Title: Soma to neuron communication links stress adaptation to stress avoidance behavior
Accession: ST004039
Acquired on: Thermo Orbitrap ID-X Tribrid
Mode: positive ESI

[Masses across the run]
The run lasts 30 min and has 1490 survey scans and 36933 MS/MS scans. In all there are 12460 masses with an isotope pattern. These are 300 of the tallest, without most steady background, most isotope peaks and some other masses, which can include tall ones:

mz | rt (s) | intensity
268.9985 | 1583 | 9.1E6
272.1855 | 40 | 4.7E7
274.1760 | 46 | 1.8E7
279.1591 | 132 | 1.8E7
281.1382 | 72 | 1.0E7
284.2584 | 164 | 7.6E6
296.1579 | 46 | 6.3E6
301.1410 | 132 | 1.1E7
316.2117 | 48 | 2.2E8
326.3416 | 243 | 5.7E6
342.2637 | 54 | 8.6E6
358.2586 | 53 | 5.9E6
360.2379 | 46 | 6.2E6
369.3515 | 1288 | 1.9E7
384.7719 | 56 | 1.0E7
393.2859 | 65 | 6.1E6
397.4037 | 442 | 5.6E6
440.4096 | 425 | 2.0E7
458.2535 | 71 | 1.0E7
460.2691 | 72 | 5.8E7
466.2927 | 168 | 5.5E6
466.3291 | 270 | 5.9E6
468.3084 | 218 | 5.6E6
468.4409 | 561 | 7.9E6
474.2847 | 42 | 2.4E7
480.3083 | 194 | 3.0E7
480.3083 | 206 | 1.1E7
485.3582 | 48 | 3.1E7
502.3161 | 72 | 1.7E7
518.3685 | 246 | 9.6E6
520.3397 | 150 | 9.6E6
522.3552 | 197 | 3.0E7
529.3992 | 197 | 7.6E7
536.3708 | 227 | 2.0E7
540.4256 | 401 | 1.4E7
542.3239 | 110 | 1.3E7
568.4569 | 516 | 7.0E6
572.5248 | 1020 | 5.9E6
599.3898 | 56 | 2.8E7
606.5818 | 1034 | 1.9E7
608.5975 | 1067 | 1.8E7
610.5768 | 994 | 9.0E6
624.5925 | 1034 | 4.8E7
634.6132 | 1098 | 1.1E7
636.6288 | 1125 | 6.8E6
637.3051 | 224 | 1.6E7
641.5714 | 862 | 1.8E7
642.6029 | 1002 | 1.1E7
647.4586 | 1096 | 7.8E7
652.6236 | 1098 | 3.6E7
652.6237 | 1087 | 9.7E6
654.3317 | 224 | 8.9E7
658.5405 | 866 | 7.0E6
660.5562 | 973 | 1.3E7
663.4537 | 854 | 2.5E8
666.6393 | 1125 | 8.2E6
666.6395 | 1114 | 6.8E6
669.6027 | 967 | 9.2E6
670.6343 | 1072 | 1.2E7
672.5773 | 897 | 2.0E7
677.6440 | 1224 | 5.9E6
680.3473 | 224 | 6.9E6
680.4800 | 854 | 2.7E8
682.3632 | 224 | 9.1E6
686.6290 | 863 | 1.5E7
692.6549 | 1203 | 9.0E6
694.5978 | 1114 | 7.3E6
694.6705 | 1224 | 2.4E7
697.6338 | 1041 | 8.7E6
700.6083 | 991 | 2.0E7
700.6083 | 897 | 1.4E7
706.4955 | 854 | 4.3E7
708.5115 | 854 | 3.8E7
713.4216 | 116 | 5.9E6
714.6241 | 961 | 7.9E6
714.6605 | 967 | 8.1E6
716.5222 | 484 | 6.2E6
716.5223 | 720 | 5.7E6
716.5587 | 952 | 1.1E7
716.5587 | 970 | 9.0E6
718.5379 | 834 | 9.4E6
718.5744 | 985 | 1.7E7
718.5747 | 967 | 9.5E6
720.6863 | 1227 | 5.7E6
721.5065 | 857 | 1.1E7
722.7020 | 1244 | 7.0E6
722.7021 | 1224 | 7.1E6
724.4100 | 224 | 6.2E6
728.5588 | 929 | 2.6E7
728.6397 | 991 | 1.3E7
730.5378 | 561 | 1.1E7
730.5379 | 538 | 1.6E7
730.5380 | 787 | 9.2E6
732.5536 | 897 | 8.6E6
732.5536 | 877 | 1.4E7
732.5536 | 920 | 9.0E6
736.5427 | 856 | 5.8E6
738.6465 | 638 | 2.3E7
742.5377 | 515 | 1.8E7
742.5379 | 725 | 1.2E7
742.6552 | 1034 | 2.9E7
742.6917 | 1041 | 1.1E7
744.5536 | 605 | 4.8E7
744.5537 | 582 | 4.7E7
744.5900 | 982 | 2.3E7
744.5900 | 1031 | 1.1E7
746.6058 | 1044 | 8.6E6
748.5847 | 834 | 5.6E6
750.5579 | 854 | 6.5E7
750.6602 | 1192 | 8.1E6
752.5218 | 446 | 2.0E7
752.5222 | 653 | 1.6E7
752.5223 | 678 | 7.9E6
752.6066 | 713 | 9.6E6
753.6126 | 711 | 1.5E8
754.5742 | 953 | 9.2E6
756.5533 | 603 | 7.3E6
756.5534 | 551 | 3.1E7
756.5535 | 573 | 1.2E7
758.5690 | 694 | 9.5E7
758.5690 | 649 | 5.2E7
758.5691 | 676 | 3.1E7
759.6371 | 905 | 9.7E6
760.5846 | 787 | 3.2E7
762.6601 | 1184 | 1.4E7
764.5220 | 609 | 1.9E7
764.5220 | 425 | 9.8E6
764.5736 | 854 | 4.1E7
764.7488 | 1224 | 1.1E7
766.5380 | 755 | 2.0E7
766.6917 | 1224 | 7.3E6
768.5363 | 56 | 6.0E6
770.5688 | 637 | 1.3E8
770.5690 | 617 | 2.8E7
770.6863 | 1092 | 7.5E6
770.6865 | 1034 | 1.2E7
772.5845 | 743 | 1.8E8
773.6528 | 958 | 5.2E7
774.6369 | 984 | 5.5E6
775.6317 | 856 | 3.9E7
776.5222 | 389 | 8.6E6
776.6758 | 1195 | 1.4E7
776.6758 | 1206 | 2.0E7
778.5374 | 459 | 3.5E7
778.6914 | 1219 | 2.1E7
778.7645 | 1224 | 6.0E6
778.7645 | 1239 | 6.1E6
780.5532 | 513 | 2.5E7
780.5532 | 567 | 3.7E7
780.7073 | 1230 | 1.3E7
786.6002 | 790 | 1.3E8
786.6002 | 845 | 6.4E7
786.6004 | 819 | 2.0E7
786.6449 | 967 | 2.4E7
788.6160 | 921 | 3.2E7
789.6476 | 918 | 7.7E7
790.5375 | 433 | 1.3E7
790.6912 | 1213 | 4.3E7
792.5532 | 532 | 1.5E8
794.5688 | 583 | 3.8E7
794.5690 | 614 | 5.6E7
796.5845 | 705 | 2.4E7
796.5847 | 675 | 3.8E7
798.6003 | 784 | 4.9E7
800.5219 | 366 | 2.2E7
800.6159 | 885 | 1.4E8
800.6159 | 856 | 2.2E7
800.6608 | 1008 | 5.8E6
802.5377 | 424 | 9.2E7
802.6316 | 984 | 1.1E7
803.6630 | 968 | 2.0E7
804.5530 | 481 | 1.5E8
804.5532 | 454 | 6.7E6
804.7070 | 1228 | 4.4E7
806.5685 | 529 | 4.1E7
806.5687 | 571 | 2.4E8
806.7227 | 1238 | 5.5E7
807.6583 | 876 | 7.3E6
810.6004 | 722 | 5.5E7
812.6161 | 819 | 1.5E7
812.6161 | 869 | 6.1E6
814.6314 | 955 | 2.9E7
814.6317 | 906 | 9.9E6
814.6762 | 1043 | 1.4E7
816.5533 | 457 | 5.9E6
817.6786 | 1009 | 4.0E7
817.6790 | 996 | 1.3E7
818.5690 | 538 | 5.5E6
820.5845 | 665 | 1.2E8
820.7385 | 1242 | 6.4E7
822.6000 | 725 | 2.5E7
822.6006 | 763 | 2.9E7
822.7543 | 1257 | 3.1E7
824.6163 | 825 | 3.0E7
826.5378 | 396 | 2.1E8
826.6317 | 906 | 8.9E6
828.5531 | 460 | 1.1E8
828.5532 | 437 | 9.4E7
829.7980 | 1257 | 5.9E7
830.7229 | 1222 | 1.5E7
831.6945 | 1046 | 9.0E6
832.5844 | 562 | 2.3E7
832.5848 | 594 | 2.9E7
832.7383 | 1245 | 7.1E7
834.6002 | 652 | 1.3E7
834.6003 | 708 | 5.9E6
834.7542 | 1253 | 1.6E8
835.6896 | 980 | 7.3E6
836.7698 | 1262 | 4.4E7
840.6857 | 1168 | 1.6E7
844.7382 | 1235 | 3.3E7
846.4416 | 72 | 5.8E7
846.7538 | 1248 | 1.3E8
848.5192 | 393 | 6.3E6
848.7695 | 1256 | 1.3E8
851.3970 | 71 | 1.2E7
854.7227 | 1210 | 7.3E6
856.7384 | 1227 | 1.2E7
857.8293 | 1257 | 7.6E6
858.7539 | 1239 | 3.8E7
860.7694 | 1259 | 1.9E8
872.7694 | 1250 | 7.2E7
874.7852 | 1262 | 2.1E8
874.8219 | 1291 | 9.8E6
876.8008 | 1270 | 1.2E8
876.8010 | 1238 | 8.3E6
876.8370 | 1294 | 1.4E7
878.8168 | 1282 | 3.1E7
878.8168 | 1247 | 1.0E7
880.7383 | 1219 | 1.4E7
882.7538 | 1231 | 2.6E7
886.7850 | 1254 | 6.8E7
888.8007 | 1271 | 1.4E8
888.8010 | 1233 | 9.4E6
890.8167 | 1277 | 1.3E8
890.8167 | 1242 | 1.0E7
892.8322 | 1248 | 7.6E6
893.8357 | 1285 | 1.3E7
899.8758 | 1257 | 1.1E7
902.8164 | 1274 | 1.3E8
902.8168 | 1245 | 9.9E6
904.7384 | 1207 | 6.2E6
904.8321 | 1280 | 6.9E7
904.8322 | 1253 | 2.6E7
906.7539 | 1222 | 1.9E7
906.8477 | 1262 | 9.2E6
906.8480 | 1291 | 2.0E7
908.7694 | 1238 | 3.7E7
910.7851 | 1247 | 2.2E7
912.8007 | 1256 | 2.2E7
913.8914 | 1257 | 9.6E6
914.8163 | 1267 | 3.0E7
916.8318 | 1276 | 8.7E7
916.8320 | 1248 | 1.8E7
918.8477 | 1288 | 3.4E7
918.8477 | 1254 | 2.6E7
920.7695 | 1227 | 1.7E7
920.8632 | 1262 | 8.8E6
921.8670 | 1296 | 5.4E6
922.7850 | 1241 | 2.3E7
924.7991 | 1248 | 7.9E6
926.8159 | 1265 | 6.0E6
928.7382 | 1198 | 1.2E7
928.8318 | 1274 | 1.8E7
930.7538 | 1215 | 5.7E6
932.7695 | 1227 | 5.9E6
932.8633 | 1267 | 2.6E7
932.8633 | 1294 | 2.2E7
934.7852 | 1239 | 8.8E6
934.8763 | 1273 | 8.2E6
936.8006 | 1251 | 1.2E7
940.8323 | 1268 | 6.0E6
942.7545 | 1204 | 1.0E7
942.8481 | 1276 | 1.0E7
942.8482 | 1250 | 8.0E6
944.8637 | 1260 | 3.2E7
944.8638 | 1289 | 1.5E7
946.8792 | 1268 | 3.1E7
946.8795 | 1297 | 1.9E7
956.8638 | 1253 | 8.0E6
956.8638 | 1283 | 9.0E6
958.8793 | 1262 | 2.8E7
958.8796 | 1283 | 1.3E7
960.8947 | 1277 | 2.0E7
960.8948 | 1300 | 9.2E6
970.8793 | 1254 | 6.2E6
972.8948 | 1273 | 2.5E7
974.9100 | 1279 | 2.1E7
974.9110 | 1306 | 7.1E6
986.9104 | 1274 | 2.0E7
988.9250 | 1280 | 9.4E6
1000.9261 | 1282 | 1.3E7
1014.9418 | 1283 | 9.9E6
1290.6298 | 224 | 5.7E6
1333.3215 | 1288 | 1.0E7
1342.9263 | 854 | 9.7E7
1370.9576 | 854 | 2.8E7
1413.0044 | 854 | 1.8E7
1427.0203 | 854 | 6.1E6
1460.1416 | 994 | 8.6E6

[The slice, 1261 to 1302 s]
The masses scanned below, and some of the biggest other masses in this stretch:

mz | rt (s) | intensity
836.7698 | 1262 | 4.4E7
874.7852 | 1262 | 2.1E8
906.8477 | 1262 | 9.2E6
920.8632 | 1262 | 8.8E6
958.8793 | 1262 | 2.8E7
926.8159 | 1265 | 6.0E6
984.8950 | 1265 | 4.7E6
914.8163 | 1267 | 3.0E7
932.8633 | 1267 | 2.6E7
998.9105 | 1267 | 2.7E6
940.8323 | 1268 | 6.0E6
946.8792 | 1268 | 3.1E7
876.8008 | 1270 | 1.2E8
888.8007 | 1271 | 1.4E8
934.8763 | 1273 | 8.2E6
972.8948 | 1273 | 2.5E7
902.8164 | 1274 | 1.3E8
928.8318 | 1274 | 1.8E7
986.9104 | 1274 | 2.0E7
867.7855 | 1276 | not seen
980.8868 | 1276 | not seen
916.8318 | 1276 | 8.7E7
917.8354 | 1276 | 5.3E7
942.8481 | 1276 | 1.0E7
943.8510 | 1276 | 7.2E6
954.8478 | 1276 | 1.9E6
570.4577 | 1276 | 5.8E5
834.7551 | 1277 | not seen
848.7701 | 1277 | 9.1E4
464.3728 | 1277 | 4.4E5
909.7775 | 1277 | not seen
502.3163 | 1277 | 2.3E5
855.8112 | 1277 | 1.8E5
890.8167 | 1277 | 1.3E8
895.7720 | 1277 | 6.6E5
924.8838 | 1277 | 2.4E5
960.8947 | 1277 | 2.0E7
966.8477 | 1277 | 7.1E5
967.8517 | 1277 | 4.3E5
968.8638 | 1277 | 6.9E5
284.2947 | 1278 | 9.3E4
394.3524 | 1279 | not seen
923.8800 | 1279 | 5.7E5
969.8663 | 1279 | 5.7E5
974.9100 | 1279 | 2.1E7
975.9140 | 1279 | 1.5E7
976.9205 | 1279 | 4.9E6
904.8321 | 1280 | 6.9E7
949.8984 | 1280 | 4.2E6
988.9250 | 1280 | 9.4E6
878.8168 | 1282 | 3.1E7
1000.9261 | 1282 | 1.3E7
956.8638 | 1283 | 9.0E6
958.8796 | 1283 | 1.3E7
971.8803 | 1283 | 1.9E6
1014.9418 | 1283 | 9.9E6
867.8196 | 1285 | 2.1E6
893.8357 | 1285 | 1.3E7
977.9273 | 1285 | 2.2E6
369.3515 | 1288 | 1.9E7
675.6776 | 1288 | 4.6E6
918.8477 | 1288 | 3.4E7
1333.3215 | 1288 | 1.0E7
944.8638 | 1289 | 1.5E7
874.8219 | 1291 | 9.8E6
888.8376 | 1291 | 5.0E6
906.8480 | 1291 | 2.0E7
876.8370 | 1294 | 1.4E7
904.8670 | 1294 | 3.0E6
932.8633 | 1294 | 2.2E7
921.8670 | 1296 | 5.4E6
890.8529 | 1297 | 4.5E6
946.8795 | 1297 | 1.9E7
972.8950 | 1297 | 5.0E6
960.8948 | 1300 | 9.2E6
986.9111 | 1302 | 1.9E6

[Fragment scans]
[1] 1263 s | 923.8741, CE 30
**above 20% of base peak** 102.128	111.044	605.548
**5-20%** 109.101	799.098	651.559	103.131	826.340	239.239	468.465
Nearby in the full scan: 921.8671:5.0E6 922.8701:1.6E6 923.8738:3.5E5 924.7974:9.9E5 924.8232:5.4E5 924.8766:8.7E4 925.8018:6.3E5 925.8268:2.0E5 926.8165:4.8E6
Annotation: The ion is C57H115N2O6+. Another ion of the same compound would help confirm this. Confidence 0.95.

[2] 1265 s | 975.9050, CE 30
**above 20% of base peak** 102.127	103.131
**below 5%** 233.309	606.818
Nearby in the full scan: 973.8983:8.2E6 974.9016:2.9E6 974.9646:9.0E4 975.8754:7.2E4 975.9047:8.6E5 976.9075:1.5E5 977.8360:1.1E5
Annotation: The ion is C61H119N2O6+. Another ion of the same compound would help confirm this. Confidence 0.93.

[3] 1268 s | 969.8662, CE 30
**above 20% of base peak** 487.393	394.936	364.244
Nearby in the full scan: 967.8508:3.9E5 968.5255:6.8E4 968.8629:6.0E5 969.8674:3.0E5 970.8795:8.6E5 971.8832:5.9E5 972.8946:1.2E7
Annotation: Tentative composition C62H114NO6+. The selected precursor is its M+1 isotope peak.

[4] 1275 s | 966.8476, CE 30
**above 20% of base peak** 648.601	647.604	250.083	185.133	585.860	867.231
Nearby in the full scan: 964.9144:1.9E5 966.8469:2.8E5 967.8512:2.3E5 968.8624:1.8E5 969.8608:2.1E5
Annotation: The ion is C60H113NNaO6+. Another ion of the same compound would help confirm this. Confidence 0.91.

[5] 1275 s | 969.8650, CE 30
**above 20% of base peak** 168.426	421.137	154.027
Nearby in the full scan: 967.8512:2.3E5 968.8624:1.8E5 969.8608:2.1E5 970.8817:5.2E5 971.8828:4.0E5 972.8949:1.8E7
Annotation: Tentative composition C62H114NO6+. The selected precursor is its M+1 isotope peak.

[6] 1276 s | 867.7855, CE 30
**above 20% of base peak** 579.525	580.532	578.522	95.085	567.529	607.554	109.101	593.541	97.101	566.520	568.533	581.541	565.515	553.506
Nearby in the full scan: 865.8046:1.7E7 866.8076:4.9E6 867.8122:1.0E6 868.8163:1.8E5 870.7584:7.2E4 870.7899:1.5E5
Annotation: By mass alone: 109.101 C8H13+, 97.101 C7H13+, 95.085 C7H11+. No formula scored well. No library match.

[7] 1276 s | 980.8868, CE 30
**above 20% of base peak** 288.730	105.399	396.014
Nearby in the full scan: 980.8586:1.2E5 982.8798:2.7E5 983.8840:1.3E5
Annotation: Tentative composition C60H118NO8+. A better scan would help confirm this. Much of the strong signal is not assigned to this ion.

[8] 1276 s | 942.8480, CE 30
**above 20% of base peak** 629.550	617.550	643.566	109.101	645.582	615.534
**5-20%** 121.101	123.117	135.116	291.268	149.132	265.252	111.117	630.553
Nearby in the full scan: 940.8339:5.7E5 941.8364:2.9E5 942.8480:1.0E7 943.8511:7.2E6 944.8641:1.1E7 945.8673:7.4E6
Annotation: Lipid: TG 57:4 (C60H108O6, [M+NH4]+).

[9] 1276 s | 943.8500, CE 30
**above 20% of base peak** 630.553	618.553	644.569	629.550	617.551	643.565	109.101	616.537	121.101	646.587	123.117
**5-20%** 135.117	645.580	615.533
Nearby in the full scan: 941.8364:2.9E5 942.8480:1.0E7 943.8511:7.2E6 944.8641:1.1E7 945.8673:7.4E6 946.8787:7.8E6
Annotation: Tentative composition C60H112NO6+. The selected precursor is its M+1 isotope peak. Confidence 0.76.

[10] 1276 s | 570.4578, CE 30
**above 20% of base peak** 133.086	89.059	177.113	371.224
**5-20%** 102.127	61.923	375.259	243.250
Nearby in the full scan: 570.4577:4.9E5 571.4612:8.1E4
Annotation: Likely formula C29H60O9 ([M+NH4]+, ion C29H64NO9+). Confidence 0.94. Likely class: Organooxygen compounds.
Candidates for C29H60O9 [M+NH4]+, with the chance of each: CCCCCCCCCCCC(C)OCCOCCOCCOCCOCCOCCOCCOCCO 0.26 | CCCCCCCCCCCCCOCCOCCOCCOCCOCCOCCOCCOCCO 0.14 | CCCCCCCCCCC(CC)OCCOCCOCCOCCOCCOCCOCCOCCO (in silico) 0.04 | CCCCCCC(CCCCCC)OCCOCCOCCOCCOCCOCCOCCOCCO (in silico) 0.03 | none of these 0.53

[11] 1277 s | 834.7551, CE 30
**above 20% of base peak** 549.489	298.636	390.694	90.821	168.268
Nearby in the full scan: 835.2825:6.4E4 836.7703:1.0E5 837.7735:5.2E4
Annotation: The ion is C52H100NO6+. A better scan would help confirm this. Much of the strong signal is not assigned to this ion.

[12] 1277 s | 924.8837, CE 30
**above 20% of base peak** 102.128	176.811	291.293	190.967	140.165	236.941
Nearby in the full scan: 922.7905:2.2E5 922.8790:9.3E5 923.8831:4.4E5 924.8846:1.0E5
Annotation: Tentative composition C58H116NO6+. The selected precursor is its M+2 isotope peak.

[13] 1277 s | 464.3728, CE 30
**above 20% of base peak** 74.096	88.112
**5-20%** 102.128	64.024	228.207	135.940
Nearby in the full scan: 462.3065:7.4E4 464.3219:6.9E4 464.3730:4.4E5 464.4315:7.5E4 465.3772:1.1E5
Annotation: The ion is C28H50NO4+. Confidence 0.98.

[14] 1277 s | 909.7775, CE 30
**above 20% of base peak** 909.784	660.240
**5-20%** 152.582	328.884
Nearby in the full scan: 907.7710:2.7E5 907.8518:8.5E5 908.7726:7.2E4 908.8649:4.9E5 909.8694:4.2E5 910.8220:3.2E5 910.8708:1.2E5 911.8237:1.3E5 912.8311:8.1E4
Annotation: Tentative composition C57H104NaO6+. The selected precursor is its M+2 isotope peak.

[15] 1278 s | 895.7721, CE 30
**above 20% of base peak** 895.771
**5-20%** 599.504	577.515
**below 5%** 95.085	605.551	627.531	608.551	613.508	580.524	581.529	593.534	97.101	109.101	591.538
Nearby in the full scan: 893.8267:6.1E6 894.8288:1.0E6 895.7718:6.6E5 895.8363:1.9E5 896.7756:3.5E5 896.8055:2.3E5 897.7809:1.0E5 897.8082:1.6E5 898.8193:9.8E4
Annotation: The ion is C56H104NaO6+.

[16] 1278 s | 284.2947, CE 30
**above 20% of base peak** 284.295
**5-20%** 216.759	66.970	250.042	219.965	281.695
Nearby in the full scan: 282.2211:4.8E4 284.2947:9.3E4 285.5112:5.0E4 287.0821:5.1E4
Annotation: The ion is C18H38NO+. A better scan would help confirm this.

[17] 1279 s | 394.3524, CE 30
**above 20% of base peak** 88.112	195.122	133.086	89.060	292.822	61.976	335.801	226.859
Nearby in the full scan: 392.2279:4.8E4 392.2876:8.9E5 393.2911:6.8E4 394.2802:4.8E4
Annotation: Tentative composition C21H48NO5+. Confidence 0.75.

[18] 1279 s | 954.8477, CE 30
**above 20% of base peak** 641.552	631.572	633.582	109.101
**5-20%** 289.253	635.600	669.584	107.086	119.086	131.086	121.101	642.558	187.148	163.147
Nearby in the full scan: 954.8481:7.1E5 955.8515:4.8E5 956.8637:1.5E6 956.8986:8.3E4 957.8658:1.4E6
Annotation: The ion is C61H112NO6+. Confidence 0.99. Likely class: Glycerolipids.

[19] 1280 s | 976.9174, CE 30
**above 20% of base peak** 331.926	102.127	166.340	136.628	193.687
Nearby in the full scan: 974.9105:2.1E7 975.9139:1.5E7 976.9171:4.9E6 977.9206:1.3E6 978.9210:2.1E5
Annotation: Tentative composition C62H120NO6+. The selected precursor is its M+2 isotope peak.

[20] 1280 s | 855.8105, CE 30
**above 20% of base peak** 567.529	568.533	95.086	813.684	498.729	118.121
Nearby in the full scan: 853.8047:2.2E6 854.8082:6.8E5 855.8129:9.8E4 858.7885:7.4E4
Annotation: Tentative composition C52H107N2O6+. Another ion of the same compound would help confirm this.

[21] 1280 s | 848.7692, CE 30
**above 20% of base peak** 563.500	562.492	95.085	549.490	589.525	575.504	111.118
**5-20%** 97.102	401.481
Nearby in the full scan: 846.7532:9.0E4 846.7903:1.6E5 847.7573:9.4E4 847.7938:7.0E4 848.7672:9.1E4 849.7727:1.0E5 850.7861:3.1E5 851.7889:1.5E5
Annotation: Lipid: TG 50:2 (C53H98O6, [M+NH4]+). Only the total of carbons and double bonds is known.

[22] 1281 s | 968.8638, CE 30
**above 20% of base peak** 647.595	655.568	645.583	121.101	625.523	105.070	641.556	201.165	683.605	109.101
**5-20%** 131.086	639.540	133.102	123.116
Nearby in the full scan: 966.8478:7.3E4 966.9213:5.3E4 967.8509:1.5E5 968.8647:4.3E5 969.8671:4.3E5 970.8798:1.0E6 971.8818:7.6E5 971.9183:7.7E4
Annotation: The ion is C62H114NO6+. Confidence 0.99. Likely class: Glycerolipids.

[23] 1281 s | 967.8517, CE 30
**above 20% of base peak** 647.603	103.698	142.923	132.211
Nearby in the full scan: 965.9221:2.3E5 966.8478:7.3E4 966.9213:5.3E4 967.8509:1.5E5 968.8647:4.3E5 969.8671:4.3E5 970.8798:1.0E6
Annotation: Tentative composition C62H112NO6+. The selected precursor is its M+1 isotope peak.

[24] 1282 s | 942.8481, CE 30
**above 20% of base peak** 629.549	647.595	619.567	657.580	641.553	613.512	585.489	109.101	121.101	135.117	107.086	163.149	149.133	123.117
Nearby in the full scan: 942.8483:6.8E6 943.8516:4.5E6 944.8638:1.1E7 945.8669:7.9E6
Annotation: Lipid: TG 57:4 (C60H108O6, [M+NH4]+).

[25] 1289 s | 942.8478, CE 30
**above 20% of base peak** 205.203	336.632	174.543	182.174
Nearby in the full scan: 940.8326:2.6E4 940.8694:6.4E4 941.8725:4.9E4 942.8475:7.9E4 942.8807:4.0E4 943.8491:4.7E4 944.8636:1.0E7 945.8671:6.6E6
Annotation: Tentative composition C60H112NO6+. A better scan would help confirm this. Much of the strong signal is not assigned to this ion.

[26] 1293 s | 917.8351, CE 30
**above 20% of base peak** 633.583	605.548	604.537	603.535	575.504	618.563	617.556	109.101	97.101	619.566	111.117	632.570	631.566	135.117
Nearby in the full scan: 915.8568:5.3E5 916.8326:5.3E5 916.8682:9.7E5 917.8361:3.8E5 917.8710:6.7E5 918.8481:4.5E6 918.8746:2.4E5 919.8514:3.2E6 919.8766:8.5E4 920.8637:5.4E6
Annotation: The ion is C58H110NO6+. Confidence 0.97. Likely class: Glycerolipids. The selected precursor is its M+1 isotope peak. The spectrum may be mixed.

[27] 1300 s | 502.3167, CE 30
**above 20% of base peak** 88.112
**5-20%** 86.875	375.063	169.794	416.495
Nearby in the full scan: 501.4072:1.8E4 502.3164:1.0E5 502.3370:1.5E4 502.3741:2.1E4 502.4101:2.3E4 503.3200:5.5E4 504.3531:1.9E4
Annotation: By mass alone: 88.112 C5H14N+. Tentative formulas, best first: C29H44NO6+, score 0.15. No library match.

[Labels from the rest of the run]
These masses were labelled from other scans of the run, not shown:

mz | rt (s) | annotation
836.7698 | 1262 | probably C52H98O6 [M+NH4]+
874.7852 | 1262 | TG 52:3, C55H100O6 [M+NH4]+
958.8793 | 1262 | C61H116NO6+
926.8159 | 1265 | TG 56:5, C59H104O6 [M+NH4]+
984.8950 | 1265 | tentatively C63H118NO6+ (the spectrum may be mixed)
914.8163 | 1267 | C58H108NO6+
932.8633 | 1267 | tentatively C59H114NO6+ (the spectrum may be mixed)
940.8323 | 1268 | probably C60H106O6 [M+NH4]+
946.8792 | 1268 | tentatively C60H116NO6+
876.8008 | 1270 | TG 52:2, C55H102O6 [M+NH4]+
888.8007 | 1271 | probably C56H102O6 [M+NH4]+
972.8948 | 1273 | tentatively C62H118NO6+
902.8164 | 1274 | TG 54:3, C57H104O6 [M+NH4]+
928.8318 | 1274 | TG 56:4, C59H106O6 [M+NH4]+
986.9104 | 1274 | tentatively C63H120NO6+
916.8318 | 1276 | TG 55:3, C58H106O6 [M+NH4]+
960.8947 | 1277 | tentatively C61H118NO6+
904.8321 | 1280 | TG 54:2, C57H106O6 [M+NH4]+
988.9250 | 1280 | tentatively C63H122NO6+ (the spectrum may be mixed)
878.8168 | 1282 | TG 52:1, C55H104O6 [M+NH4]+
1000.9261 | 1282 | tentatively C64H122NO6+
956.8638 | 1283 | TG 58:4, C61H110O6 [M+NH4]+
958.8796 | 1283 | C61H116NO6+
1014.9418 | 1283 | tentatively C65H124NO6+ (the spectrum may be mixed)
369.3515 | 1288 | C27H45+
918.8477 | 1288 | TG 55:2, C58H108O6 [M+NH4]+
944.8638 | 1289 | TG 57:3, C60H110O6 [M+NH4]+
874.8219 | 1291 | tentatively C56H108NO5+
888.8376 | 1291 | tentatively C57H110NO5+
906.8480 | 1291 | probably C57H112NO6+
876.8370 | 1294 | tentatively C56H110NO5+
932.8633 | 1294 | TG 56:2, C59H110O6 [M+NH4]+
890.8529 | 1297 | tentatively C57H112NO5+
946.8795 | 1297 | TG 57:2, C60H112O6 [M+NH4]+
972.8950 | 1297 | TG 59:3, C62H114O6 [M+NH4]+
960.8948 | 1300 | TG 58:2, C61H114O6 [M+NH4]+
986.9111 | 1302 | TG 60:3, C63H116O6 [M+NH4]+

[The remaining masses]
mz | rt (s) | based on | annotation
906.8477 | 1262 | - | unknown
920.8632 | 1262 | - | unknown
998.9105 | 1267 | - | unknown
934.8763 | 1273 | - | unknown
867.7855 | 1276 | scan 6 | unknown
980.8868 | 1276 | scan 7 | tentatively C60H118NO8+ (the spectrum may be mixed) (not in the survey scan, so doubtful)
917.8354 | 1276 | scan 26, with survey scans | probably an isotope peak of 916.8318
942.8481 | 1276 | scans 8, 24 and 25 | TG 57:4, C60H108O6 [M+NH4]+
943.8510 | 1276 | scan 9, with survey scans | probably an isotope peak of 942.8481
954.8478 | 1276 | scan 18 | C61H112NO6+
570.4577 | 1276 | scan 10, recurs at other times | probably C29H60O9 [M+NH4]+ (perhaps background, or a peak's tail)
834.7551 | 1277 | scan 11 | probably C52H100NO6+ (the spectrum may be mixed) (not in the survey scan, so doubtful)
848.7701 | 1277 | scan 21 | TG 50:2, C53H98O6 [M+NH4]+
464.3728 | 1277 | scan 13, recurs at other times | C28H50NO4+ (perhaps background, or a peak's tail)
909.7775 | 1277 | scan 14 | perhaps an isotope peak of C57H104NaO6+ (not in the survey scan, so doubtful)
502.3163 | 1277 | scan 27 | unknown
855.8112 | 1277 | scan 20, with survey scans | probably an isotope peak of 852.8013, and not the ion that its scan alone suggests
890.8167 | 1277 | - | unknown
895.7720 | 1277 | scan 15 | probably C56H104NaO6+
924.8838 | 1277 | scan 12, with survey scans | probably an isotope peak of 922.8729
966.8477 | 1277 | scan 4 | probably C60H113NNaO6+
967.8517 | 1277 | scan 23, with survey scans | probably an isotope peak of 966.8477
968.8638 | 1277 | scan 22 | C62H114NO6+
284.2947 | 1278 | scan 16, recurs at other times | probably C18H38NO+ (perhaps background, or a peak's tail)
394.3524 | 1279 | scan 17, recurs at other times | tentatively C21H48NO5+ (not in the survey scan, so doubtful) (perhaps background, or a peak's tail)
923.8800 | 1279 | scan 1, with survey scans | probably an isotope peak of 922.8729, and not the ion that its scan alone suggests
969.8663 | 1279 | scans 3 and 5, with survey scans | probably an isotope peak of 968.8638
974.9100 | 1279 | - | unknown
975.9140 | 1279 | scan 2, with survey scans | probably an isotope peak of 974.9100, and not the ion that its scan alone suggests
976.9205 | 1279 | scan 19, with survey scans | probably an isotope peak of 974.9100
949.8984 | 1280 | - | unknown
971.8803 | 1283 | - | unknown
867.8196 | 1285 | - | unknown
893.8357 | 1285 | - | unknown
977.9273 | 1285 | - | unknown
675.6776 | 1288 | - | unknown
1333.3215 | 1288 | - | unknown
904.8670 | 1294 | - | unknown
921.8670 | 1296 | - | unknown